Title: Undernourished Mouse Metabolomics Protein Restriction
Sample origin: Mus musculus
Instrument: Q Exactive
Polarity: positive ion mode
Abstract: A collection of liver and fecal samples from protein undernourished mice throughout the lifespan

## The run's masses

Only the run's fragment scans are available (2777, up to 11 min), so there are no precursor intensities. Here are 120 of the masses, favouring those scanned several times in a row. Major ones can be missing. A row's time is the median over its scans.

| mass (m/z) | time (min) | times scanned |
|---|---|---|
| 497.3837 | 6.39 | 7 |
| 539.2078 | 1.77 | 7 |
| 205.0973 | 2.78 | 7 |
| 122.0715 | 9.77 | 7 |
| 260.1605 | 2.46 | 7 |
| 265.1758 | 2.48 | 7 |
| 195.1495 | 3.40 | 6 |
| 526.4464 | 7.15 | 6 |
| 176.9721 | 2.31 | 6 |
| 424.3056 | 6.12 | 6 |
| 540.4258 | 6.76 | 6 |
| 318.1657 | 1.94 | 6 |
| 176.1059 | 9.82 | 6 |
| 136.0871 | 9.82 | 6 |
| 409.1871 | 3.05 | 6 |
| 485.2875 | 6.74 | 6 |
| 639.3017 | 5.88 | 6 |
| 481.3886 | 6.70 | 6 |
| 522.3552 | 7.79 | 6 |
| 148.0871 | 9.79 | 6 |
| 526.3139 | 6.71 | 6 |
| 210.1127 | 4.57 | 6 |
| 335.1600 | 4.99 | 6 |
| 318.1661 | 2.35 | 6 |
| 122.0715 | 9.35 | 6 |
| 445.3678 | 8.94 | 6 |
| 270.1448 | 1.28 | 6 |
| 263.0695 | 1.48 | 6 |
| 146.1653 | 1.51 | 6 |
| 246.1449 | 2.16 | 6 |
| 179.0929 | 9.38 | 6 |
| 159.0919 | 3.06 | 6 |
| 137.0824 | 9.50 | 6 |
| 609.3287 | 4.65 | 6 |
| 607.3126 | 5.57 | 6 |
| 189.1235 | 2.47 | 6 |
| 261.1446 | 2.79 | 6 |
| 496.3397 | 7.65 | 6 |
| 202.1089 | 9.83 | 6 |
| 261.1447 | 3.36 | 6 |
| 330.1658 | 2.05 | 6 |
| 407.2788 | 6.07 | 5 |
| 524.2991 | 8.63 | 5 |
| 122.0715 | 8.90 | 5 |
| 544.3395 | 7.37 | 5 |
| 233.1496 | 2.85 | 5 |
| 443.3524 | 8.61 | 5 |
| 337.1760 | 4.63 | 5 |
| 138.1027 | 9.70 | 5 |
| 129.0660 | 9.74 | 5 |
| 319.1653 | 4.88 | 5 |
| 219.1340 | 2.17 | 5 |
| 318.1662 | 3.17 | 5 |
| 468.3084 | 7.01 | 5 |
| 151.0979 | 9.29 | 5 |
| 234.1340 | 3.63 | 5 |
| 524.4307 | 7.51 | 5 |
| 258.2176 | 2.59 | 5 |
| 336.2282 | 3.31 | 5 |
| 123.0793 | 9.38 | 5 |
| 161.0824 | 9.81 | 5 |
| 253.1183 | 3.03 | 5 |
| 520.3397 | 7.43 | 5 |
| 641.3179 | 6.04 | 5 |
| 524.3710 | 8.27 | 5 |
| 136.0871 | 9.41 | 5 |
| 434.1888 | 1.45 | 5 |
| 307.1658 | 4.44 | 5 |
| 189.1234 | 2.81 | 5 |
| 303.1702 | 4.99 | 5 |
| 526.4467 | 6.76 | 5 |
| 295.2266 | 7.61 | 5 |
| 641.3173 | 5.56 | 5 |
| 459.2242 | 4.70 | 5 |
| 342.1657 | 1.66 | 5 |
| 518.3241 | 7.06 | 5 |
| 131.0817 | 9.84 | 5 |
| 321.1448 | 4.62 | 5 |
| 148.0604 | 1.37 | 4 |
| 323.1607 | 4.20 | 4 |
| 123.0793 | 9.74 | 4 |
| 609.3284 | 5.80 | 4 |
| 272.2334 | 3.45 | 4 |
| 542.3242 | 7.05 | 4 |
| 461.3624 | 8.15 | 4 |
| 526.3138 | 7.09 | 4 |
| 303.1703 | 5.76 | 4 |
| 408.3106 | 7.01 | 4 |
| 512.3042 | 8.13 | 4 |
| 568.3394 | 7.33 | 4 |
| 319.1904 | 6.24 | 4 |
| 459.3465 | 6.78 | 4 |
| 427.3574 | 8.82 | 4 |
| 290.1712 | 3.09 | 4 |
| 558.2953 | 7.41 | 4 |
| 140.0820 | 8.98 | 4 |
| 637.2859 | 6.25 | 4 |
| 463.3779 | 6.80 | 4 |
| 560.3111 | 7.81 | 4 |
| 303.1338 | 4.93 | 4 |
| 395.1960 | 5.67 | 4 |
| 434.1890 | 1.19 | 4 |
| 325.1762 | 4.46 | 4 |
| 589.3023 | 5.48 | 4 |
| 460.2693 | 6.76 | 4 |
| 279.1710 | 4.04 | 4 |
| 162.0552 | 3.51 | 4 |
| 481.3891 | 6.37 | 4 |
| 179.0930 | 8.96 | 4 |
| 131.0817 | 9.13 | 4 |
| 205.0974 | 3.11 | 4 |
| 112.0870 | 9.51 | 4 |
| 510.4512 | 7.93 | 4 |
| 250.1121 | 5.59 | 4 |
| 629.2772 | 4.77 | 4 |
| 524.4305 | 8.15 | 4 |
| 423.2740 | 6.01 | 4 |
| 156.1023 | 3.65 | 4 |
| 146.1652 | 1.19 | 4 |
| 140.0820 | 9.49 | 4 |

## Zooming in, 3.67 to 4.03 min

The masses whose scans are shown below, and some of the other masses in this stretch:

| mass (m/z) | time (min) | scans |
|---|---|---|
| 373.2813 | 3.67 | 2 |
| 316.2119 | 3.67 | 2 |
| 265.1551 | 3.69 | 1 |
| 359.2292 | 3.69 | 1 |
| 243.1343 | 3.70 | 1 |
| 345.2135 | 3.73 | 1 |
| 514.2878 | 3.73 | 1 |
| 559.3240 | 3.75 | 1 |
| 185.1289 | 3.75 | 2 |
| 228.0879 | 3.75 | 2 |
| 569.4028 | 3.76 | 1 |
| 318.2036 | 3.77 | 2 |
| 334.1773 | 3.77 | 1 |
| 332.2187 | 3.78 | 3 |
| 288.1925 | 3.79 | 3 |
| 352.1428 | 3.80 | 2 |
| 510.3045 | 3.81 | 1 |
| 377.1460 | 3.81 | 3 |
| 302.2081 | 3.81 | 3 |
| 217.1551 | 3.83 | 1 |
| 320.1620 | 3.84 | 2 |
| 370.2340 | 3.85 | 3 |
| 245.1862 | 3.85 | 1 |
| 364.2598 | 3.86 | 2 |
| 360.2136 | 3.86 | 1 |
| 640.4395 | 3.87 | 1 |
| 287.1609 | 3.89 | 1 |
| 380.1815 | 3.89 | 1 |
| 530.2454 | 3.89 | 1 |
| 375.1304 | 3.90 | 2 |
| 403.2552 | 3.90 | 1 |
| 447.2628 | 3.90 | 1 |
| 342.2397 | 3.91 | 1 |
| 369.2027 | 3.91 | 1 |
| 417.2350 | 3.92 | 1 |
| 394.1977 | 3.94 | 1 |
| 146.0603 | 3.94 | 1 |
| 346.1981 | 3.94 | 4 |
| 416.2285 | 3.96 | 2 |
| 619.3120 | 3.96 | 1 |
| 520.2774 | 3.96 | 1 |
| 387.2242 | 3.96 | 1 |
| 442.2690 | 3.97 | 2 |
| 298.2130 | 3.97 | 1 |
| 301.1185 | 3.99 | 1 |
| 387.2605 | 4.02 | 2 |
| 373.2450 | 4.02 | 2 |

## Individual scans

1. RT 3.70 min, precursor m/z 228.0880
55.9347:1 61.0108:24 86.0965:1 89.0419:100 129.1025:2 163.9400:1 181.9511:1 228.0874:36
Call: Best ion formula, uncertain: C11H18NS2+. Estimated probability 0.74.
Peak formulas, by exact mass: m/z 228.0874 precursor; m/z 89.0419 C4H9S+ loss of C7H9NS; m/z 61.0108 C2H5S+ loss of C9H13NS

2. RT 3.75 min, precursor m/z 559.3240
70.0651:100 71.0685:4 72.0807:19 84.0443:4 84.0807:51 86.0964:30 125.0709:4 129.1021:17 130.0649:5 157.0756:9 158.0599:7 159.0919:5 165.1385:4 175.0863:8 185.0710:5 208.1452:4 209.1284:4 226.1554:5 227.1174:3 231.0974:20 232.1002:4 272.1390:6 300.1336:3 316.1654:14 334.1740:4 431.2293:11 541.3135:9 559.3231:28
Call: Best ion formula, uncertain: C28H43N6O6+. Estimated probability 0.69.
Peak formulas, by exact mass: m/z 559.3231 precursor; m/z 541.3135 C28H41N6O5+ loss of H2O; m/z 431.2293 C22H31N4O5+ loss of C6H12N2O; m/z 316.1654 C17H22N3O3+; m/z 272.1390 C15H18N3O2+; m/z 231.0974 C9H15N2O5+; m/z 226.1554 C11H20N3O2+; m/z 185.0710 C11H9N2O+; m/z 175.0863 C10H11N2O+; m/z 165.1385 C10H17N2+; m/z 159.0919 C10H11N2+; m/z 158.0599 C10H8NO+; m/z 157.0756 C10H9N2+; m/z 130.0649 C9H8N+; m/z 129.1021 C6H13N2O+; m/z 125.0709 C6H9N2O+; m/z 86.0964 C5H12N+; m/z 84.0807 C5H10N+; m/z 84.0443 C4H6NO+; m/z 72.0807 C4H10N+; m/z 70.0651 C4H8N+

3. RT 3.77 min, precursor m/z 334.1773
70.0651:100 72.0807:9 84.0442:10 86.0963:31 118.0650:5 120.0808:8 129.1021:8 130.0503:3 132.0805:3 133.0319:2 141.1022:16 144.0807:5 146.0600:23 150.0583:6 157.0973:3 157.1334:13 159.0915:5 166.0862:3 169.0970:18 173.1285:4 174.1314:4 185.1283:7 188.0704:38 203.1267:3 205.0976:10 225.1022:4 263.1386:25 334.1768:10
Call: C17H24N3O4+; most likely C17H23N3O4 as [M+H]+. No structure assigned. Estimated probability 0.71.
Peak formulas, by exact mass: m/z 334.1768 precursor; m/z 263.1386 C14H19N2O3+ loss of C3H5NO; m/z 225.1022 C14H13N2O+; m/z 205.0976 C11H13N2O2+ loss of C6H11NO2; m/z 188.0704 C11H10NO2+ loss of C6H14N2O2; m/z 185.1283 C9H17N2O2+ loss of C8H7NO2; m/z 169.0970 C8H13N2O2+ loss of C9H11NO2; m/z 159.0915 C10H11N2+ loss of C7H13NO4; m/z 157.1334 C8H17N2O+ loss of C9H7NO3; m/z 146.0600 C9H8NO+ loss of C8H16N2O3; m/z 144.0807 C10H10N+ loss of C7H14N2O4; m/z 141.1022 C7H13N2O+ loss of C10H11NO3; m/z 129.1021 C6H13N2O+; m/z 120.0808 C8H10N+; m/z 118.0650 C8H8N+; m/z 86.0963 C5H12N+; m/z 84.0442 C4H6NO+; m/z 72.0807 C4H10N+; m/z 70.0651 C4H8N+

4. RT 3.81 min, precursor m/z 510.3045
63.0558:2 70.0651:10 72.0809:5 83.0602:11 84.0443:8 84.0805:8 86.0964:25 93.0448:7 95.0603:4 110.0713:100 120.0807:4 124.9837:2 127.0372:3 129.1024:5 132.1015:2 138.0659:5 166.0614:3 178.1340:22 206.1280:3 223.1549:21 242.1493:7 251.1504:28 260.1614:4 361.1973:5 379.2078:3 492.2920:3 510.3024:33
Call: C23H40N7O6+; most likely C23H39N7O6 as [M+H]+. No structure assigned. Estimated probability 0.74.
Peak formulas, by exact mass: m/z 510.3024 precursor; m/z 361.1973 C17H25N6O3+ loss of C6H15NO3; m/z 251.1504 C12H19N4O2+; m/z 242.1493 C11H20N3O3+; m/z 223.1549 C11H19N4O+; m/z 178.1340 C10H16N3+; m/z 138.0659 C6H8N3O+; m/z 129.1024 C6H13N2O+; m/z 110.0713 C5H8N3+; m/z 95.0603 C5H7N2+; m/z 93.0448 C5H5N2+; m/z 86.0964 C5H12N+; m/z 84.0805 C5H10N+; m/z 84.0443 C4H6NO+; m/z 83.0602 C4H7N2+; m/z 72.0809 C4H10N+; m/z 70.0651 C4H8N+

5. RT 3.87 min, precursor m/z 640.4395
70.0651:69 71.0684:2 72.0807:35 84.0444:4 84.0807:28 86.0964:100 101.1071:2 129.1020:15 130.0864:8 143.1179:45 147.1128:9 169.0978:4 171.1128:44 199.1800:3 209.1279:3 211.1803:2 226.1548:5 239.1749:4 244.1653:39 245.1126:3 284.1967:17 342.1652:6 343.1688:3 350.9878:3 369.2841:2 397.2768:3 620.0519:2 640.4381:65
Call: The ion is C31H58N7O7+. Estimated probability 1.00.
Peak formulas, by exact mass: m/z 640.4381 precursor; m/z 342.1652 C15H24N3O6+; m/z 284.1967 C14H26N3O3+; m/z 244.1653 C11H22N3O3+; m/z 226.1548 C11H20N3O2+; m/z 171.1128 C8H15N2O2+; m/z 147.1128 C6H15N2O2+; m/z 143.1179 C7H15N2O+; m/z 130.0864 C6H12NO2+; m/z 129.1020 C6H13N2O+; m/z 86.0964 C5H12N+; m/z 84.0807 C5H10N+; m/z 72.0807 C4H10N+; m/z 70.0651 C4H8N+

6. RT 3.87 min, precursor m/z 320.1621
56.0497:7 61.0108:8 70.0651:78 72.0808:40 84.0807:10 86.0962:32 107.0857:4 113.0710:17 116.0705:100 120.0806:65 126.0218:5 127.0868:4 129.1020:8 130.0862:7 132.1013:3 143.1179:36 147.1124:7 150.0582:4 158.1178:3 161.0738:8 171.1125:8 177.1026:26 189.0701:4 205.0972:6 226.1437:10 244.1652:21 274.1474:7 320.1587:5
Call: Best ion formula, uncertain: C13H26N3O4S+. Estimated probability 0.76.
Candidates for C13H25N3O4S [M+H]+, with the chance of each: Gly-Met-Ile, CCC(C)C(NC(=O)C(CCSC)NC(=O)CN)C(=O)O: 0.12; other: 0.88
Peak formulas, by exact mass: m/z 244.1652 C11H22N3O3+ loss of C2H4OS; m/z 226.1437 C12H20NO3+ loss of CH6N2OS; m/z 205.0972 C11H13N2O2+; m/z 189.0701 C7H13N2O2S+ loss of C6H13NO2; m/z 177.1026 C10H13N2O+; m/z 171.1125 C8H15N2O2+ loss of C5H11NO2S; m/z 161.0738 C6H13N2OS+ loss of C7H13NO3; m/z 150.0582 C5H12NO2S+ loss of C8H14N2O2; m/z 147.1124 C6H15N2O2+ loss of C7H11NO2S; m/z 143.1179 C7H15N2O+ loss of C6H11NO3S; m/z 130.0862 C6H12NO2+ loss of C7H14N2O2S; m/z 129.1020 C6H13N2O+ loss of C7H13NO3S; m/z 127.0868 C6H11N2O+ loss of C7H15NO3S; m/z 126.0218 C2H8NO3S+ loss of C11H18N2O; m/z 120.0806 C8H10N+; m/z 116.0705 C5H10NO2+; m/z 113.0710 C5H9N2O+; m/z 86.0962 C5H12N+; m/z 84.0807 C5H10N+; m/z 72.0808 C4H10N+; m/z 70.0651 C4H8N+; m/z 61.0108 C2H5S+; m/z 56.0497 C3H6N+

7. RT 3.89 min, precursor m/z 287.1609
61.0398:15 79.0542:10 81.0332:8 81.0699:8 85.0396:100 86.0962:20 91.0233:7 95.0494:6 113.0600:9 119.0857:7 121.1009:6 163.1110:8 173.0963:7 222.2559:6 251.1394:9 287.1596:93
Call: Best ion formula, uncertain: C13H23N2O5+. Estimated probability 0.72.
Peak formulas, by exact mass: m/z 287.1596 precursor; m/z 251.1394 C13H19N2O3+ loss of 2 H2O; m/z 173.0963 C12H13O+; m/z 163.1110 C11H15O+ loss of C2H8N2O4; m/z 121.1009 C9H13+ loss of C4H10N2O5; m/z 119.0857 C9H11+ loss of C4H12N2O5; m/z 113.0600 C6H9O2+ loss of C7H14N2O3; m/z 95.0494 C6H7O+ loss of C7H16N2O4; m/z 86.0962 C5H12N+; m/z 85.0396 C3H5N2O+; m/z 81.0699 C6H9+; m/z 81.0332 C5H5O+; m/z 79.0542 C6H7+

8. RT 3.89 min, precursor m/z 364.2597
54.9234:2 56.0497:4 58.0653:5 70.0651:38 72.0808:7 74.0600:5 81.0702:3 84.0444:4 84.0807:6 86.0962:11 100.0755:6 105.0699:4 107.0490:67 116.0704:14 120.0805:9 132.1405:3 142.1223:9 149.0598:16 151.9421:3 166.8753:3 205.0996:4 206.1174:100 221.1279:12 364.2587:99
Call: C20H34N3O3+; most likely C20H33N3O3 as [M+H]+. No structure assigned. Estimated probability 0.75.
Candidates for C20H33N3O3 [M+H]+, with the chance of each: CCCC(=O)NCCCCNCCCNC(=O)CCc1ccc(O)cc1 (in silico): 0.17; other: 0.83
Peak formulas, by exact mass: m/z 364.2587 precursor; m/z 221.1279 C12H17N2O2+ loss of C8H17NO; m/z 206.1174 C12H16NO2+ loss of C8H18N2O; m/z 149.0598 C9H9O2+; m/z 142.1223 C8H16NO+; m/z 120.0805 C8H10N+; m/z 116.0704 C5H10NO2+; m/z 107.0490 C7H7O+; m/z 100.0755 C5H10NO+; m/z 86.0962 C5H12N+; m/z 84.0807 C5H10N+; m/z 84.0444 C4H6NO+; m/z 74.0600 C3H8NO+; m/z 72.0808 C4H10N+; m/z 70.0651 C4H8N+; m/z 58.0653 C3H8N+; m/z 56.0497 C3H6N+

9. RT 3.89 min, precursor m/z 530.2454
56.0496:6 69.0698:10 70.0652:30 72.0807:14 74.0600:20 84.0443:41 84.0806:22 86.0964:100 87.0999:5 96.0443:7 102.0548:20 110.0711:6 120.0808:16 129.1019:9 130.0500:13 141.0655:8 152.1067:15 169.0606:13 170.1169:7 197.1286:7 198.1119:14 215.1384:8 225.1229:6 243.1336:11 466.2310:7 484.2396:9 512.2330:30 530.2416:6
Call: C22H36N5O10+; most likely C22H35N5O10 as [M+H]+. No structure assigned. Estimated probability 0.86.
Candidates for C22H35N5O10 [M+H]+, with the chance of each: CCC(C)C1NC(=O)C(CCC(=O)O)NC(=O)C(C(C)O)NC(=O)CNC(=O)C(CCC(=O)O)NC1=O (in silico): 0.11; CCC(C)C1NC(=O)C(CCC(=O)O)NC(=O)C(CCC(=O)O)NC(=O)CNC(=O)C(C(C)O)NC1=O (in silico): 0.03; other: 0.86
Peak formulas, by exact mass: m/z 530.2416 precursor; m/z 512.2330 C22H34N5O9+ loss of H2O; m/z 484.2396 C21H34N5O8+ loss of CH2O2; m/z 466.2310 C21H32N5O7+ loss of CH2O2 + H2O; m/z 243.1336 C11H19N2O4+; m/z 225.1229 C11H17N2O3+; m/z 215.1384 C10H19N2O3+; m/z 198.1119 C10H16NO3+; m/z 197.1286 C10H17N2O2+; m/z 170.1169 C9H16NO2+; m/z 169.0606 C7H9N2O3+; m/z 152.1067 C9H14NO+; m/z 141.0655 C6H9N2O2+; m/z 130.0500 C5H8NO3+; m/z 129.1019 C6H13N2O+; m/z 120.0808 C8H10N+; m/z 110.0711 C5H8N3+; m/z 102.0548 C4H8NO2+; m/z 96.0443 C5H6NO+; m/z 86.0964 C5H12N+; m/z 84.0806 C5H10N+; m/z 84.0443 C4H6NO+; m/z 74.0600 C3H8NO+; m/z 72.0807 C4H10N+; m/z 70.0652 C4H8N+; m/z 69.0698 C5H9+; m/z 56.0496 C3H6N+

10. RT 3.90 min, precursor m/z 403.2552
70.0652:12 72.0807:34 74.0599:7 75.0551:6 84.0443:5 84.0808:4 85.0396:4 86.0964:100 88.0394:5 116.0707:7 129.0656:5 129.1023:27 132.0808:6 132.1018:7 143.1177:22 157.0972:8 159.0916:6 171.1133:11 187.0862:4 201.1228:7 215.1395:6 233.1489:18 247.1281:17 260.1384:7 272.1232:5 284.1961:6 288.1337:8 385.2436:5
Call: C18H35N4O6+; most likely C18H34N4O6 as [M+H]+. No structure assigned. Estimated probability 0.92. Class: Polypeptides.
Peak formulas, by exact mass: m/z 385.2436 C18H33N4O5+ loss of H2O; m/z 284.1961 C14H26N3O3+ loss of C4H9NO3; m/z 272.1232 C11H18N3O5+ loss of C7H17NO; m/z 247.1281 C10H19N2O5+ loss of C8H16N2O; m/z 233.1489 C10H21N2O4+ loss of C8H14N2O2; m/z 215.1395 C10H19N2O3+ loss of C8H16N2O3; m/z 201.1228 C9H17N2O3+; m/z 171.1133 C8H15N2O2+; m/z 159.0916 C10H11N2+; m/z 157.0972 C7H13N2O2+; m/z 143.1177 C7H15N2O+; m/z 132.1018 C6H14NO2+; m/z 132.0808 C9H10N+; m/z 129.1023 C6H13N2O+; m/z 129.0656 C5H9N2O2+; m/z 116.0707 C5H10NO2+; m/z 88.0394 C3H6NO2+; m/z 86.0964 C5H12N+; m/z 85.0396 C3H5N2O+; m/z 84.0443 C4H6NO+; m/z 75.0551 C2H7N2O+; m/z 74.0599 C3H8NO+; m/z 72.0807 C4H10N+; m/z 70.0652 C4H8N+

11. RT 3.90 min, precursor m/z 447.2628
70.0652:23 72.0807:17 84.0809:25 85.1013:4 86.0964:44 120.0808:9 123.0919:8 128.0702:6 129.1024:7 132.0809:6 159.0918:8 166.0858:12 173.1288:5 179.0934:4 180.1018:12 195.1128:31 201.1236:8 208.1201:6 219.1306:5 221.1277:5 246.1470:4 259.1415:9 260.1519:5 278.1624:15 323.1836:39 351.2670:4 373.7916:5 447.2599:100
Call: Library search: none. Formula: undetermined. Fragments with one fitting formula: 159.0918 C10H11N2+, 132.0809 C9H10N+, 129.1024 C6H13N2O+, 123.0919 C7H11N2+, 120.0808 C8H10N+, 86.0964 C5H12N+, 85.1013 C6H13+, 84.0809 C5H10N+, 72.0807 C4H10N+, 70.0652 C4H8N+. Commonly read as 159.0918 (tryptophan immonium), 120.0808 (phenylalanine immonium), 86.0964 (leucine or isoleucine immonium), though other structures fit.

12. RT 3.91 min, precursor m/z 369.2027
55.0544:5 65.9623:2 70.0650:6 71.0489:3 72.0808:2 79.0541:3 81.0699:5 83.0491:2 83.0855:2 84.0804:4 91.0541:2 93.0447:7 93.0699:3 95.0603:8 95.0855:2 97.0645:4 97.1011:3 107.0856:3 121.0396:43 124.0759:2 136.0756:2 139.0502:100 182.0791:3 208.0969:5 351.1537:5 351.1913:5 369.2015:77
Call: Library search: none. Candidate ion formulas, none certain: C18H29N2O6+, score 0.87. Top candidate: [M+H]+ of C18H28N2O6. Assuming C18H29N2O6+: assigned ions: 351.1913 C18H27N2O5+, 208.0969 C11H14NO3+, 139.0502 C6H7N2O2+, 121.0396 C6H5N2O+, 95.0603 C5H7N2+, 93.0447 C5H5N2+, 84.0804 C5H10N+, 81.0699 C6H9+, 70.0650 C4H8N+, 55.0544 C4H7+.

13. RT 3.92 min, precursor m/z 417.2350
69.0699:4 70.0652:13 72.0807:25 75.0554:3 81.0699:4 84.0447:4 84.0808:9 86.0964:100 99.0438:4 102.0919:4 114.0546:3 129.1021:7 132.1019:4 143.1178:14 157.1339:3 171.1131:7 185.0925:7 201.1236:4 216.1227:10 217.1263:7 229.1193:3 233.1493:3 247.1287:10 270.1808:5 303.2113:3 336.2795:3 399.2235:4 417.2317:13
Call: C18H33N4O7+; most likely C18H32N4O7 as [M+H]+. No structure assigned. Estimated probability 0.95. Class: Polypeptides.
Peak formulas, by exact mass: m/z 417.2317 precursor; m/z 270.1808 C13H24N3O3+ loss of C5H9NO4; m/z 247.1287 C10H19N2O5+ loss of C8H14N2O2; m/z 216.1227 C10H18NO4+; m/z 185.0925 C8H13N2O3+; m/z 171.1131 C8H15N2O2+; m/z 143.1178 C7H15N2O+; m/z 129.1021 C6H13N2O+; m/z 99.0438 C5H7O2+; m/z 86.0964 C5H12N+; m/z 84.0808 C5H10N+; m/z 81.0699 C6H9+; m/z 72.0807 C4H10N+; m/z 70.0652 C4H8N+; m/z 69.0699 C5H9+

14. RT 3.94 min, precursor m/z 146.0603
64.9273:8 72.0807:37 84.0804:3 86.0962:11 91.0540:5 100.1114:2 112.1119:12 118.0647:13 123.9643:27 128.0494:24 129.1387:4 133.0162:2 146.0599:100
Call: The ion is C9H8NO+.

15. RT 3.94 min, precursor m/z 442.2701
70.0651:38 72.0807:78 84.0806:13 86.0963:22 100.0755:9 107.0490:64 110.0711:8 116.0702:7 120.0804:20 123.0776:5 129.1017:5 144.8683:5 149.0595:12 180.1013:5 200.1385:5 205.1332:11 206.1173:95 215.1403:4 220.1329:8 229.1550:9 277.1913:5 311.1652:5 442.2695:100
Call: C25H36N3O4+; most likely C25H35N3O4 as [M+H]+. No structure assigned. Estimated probability 0.94. Class: Phenols.
Candidates for C25H35N3O4 [M+H]+, with the chance of each: NCCCCN(CCCNC(=O)CCc1ccc(O)cc1)C(=O)CCc1ccc(O)cc1 (in silico): 0.17; O=C(CCc1ccc(O)cc1)NCCCCNCCCNC(=O)CCc1ccc(O)cc1 (in silico): 0.03; other: 0.80
Peak formulas, by exact mass: m/z 442.2695 precursor; m/z 311.1652 C20H23O3+ loss of C5H13N3O; m/z 277.1913 C16H25N2O2+ loss of C9H11NO2; m/z 229.1550 C11H21N2O3+; m/z 220.1329 C13H18NO2+; m/z 206.1173 C12H16NO2+; m/z 205.1332 C12H17N2O+; m/z 200.1385 C9H18N3O2+; m/z 180.1013 C10H14NO2+; m/z 149.0595 C9H9O2+; m/z 129.1017 C6H13N2O+; m/z 120.0804 C8H10N+; m/z 116.0702 C5H10NO2+; m/z 110.0711 C5H8N3+; m/z 107.0490 C7H7O+; m/z 100.0755 C5H10NO+; m/z 86.0963 C5H12N+; m/z 84.0806 C5H10N+; m/z 72.0807 C4H10N+; m/z 70.0651 C4H8N+

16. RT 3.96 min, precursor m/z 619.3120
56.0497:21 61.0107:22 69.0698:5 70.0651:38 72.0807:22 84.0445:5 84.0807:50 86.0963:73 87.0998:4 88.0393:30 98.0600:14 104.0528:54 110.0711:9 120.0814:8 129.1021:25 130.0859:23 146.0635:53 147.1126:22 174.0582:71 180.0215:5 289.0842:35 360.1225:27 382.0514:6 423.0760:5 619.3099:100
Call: C26H47N6O9S+; most likely C26H46N6O9S as [M+H]+. No structure assigned. Estimated probability 0.97. Class: Polypeptides.
Candidates for C26H46N6O9S [M+H]+, with the chance of each: CCC(C)C(NC(=O)C(C)NC(=O)C(CC(=O)O)NC(=O)C(CCSC)NC(C)=O)C(=O)NC(CCCCN)C(=O)O (in silico): 0.15; other: 0.85
Peak formulas, by exact mass: m/z 619.3099 precursor; m/z 360.1225 C14H22N3O6S+; m/z 174.0582 C7H12NO2S+; m/z 147.1126 C6H15N2O2+; m/z 146.0635 C6H12NOS+; m/z 130.0859 C6H12NO2+; m/z 129.1021 C6H13N2O+; m/z 120.0814 C8H10N+; m/z 110.0711 C5H8N3+; m/z 104.0528 C4H10NS+; m/z 98.0600 C5H8NO+; m/z 88.0393 C3H6NO2+; m/z 86.0963 C5H12N+; m/z 84.0807 C5H10N+; m/z 84.0445 C4H6NO+; m/z 72.0807 C4H10N+; m/z 70.0651 C4H8N+; m/z 69.0698 C5H9+; m/z 61.0107 C2H5S+; m/z 56.0497 C3H6N+

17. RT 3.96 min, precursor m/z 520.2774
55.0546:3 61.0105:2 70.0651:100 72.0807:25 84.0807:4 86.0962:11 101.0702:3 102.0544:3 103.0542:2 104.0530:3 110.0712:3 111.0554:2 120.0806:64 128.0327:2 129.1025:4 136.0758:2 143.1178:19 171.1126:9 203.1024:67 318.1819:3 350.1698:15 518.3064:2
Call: C25H38N5O7+; most likely C25H37N5O7 as [M+H]+. No structure assigned. Estimated probability 0.99. Class: Polypeptides.
Candidates for C25H37N5O7 [M+H]+, with the chance of each: CC(N)C(=O)NC(C(=O)NC(Cc1ccccc1)C(=O)N1CCCC1C(=O)NC(CO)C(=O)O)C(C)C (in silico): 0.14; other: 0.86
Peak formulas, by exact mass: m/z 350.1698 C17H24N3O5+ loss of C8H14N2O2; m/z 203.1024 C8H15N2O4+; m/z 171.1126 C8H15N2O2+; m/z 143.1178 C7H15N2O+; m/z 120.0806 C8H10N+; m/z 86.0962 C5H12N+; m/z 72.0807 C4H10N+; m/z 70.0651 C4H8N+

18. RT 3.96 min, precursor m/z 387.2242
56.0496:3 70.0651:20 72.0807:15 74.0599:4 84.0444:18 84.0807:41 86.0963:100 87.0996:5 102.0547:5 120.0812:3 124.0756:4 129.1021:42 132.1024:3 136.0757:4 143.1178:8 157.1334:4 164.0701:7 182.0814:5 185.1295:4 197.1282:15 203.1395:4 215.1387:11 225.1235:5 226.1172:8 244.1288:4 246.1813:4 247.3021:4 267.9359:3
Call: Best ion formula, uncertain: C17H31N4O6+. This ion alone may not settle the call. Estimated probability 0.61.
Peak formulas, by exact mass: m/z 225.1235 C11H17N2O3+ loss of C6H14N2O3; m/z 215.1387 C10H19N2O3+ loss of C7H12N2O3; m/z 197.1282 C10H17N2O2+ loss of C7H14N2O4; m/z 182.0814 C9H12NO3+; m/z 164.0701 C9H10NO2+; m/z 157.1334 C8H17N2O+; m/z 143.1178 C7H15N2O+; m/z 129.1021 C6H13N2O+; m/z 102.0547 C4H8NO2+; m/z 86.0963 C5H12N+; m/z 84.0807 C5H10N+; m/z 84.0444 C4H6NO+; m/z 74.0599 C3H8NO+; m/z 72.0807 C4H10N+; m/z 70.0651 C4H8N+

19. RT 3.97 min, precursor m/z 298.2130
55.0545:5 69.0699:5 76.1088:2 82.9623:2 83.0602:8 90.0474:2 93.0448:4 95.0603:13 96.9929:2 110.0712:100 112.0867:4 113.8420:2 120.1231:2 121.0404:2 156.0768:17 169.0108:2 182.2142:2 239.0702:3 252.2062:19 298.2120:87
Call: C15H28N3O3+; most likely C15H27N3O3 as [M+H]+. No structure assigned. Estimated probability 0.71. Class: Carboxylic acids and derivatives.
Peak formulas, by exact mass: m/z 298.2120 precursor; m/z 252.2062 C14H26N3O+ loss of CH2O2; m/z 156.0768 C6H10N3O2+ loss of C9H18O; m/z 110.0712 C5H8N3+ loss of C10H20O3; m/z 95.0603 C5H7N2+; m/z 93.0448 C5H5N2+; m/z 83.0602 C4H7N2+; m/z 69.0699 C5H9+; m/z 55.0545 C4H7+

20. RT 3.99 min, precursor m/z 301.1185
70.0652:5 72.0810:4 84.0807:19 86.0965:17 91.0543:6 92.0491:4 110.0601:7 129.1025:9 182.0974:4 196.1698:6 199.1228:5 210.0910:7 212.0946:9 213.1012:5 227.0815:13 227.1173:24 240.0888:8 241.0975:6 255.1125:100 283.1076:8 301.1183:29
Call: Best ion formula, uncertain: C16H17N2O4+. Estimated probability 0.59.
Peak formulas, by exact mass: m/z 301.1183 precursor; m/z 283.1076 C16H15N2O3+ loss of H2O; m/z 255.1125 C15H15N2O2+ loss of CH2O2; m/z 241.0975 C14H13N2O2+ loss of C2H4O2; m/z 227.1173 C14H15N2O+ loss of C2H2O3; m/z 227.0815 C13H11N2O2+ loss of C3H6O2; m/z 213.1012 C13H13N2O+ loss of C3H4O3; m/z 210.0910 C14H12NO+ loss of C2H5NO3; m/z 199.1228 C13H15N2+ loss of C3H2O4; m/z 110.0601 C6H8NO+ loss of C10H9NO3; m/z 92.0491 C6H6N+; m/z 91.0543 C7H7+; m/z 84.0807 C5H10N+; m/z 72.0810 C4H10N+; m/z 70.0652 C4H8N+

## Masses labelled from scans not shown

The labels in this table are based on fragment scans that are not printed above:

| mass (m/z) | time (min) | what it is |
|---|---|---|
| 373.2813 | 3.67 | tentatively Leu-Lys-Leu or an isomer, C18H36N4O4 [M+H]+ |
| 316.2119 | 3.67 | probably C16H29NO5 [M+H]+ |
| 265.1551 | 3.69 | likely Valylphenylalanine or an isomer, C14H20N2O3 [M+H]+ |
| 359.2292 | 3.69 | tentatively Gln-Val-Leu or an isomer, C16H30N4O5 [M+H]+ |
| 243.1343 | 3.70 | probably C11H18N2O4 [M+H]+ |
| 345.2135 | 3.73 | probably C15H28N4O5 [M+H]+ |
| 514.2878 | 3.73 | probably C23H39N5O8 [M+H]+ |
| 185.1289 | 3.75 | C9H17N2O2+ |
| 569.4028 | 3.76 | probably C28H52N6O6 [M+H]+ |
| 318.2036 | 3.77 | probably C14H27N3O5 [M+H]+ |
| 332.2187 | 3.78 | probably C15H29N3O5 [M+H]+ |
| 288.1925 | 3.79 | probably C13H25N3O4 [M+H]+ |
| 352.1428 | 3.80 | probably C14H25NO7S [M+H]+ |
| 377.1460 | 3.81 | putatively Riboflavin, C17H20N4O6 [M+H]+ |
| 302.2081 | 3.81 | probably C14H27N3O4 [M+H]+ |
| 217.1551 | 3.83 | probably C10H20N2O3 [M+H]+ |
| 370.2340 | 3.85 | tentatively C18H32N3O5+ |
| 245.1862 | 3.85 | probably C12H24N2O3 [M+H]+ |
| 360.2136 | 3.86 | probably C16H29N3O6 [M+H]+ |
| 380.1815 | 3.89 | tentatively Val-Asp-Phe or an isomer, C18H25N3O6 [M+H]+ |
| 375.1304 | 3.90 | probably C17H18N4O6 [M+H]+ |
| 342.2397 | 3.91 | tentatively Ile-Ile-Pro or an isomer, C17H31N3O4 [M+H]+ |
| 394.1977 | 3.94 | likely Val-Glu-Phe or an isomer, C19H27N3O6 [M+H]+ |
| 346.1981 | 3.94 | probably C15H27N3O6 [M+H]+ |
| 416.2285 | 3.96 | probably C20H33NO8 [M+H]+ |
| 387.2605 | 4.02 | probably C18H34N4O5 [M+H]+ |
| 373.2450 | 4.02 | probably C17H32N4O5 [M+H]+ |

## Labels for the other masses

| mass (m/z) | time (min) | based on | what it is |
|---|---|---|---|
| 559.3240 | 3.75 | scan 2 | tentatively C28H43N6O6+ |
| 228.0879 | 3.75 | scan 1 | tentatively C11H18NS2+ |
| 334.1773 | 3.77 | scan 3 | probably C17H23N3O4 [M+H]+ |
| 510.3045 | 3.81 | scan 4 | probably C23H39N7O6 [M+H]+ |
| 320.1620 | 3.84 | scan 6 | tentatively C13H26N3O4S+ |
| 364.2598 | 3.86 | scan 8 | probably C20H33N3O3 [M+H]+ |
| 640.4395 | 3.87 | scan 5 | C31H58N7O7+ |
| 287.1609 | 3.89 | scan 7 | tentatively C13H23N2O5+ |
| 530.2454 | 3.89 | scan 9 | probably C22H35N5O10 [M+H]+ |
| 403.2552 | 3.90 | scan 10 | probably C18H34N4O6 [M+H]+ |
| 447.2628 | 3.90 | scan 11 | unlabelled |
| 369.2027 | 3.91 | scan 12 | unlabelled |
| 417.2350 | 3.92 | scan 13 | probably C18H32N4O7 [M+H]+ |
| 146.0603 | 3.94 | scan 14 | probably C9H8NO+ |
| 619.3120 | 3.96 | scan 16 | probably C26H46N6O9S [M+H]+ |
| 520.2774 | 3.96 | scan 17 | probably C25H37N5O7 [M+H]+ |
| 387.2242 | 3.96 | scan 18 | tentatively C17H31N4O6+ |
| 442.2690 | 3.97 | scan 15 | probably C25H35N3O4 [M+H]+ |
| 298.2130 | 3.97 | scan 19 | probably C15H27N3O3 [M+H]+ |
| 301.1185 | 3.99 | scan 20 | tentatively C16H17N2O4+ |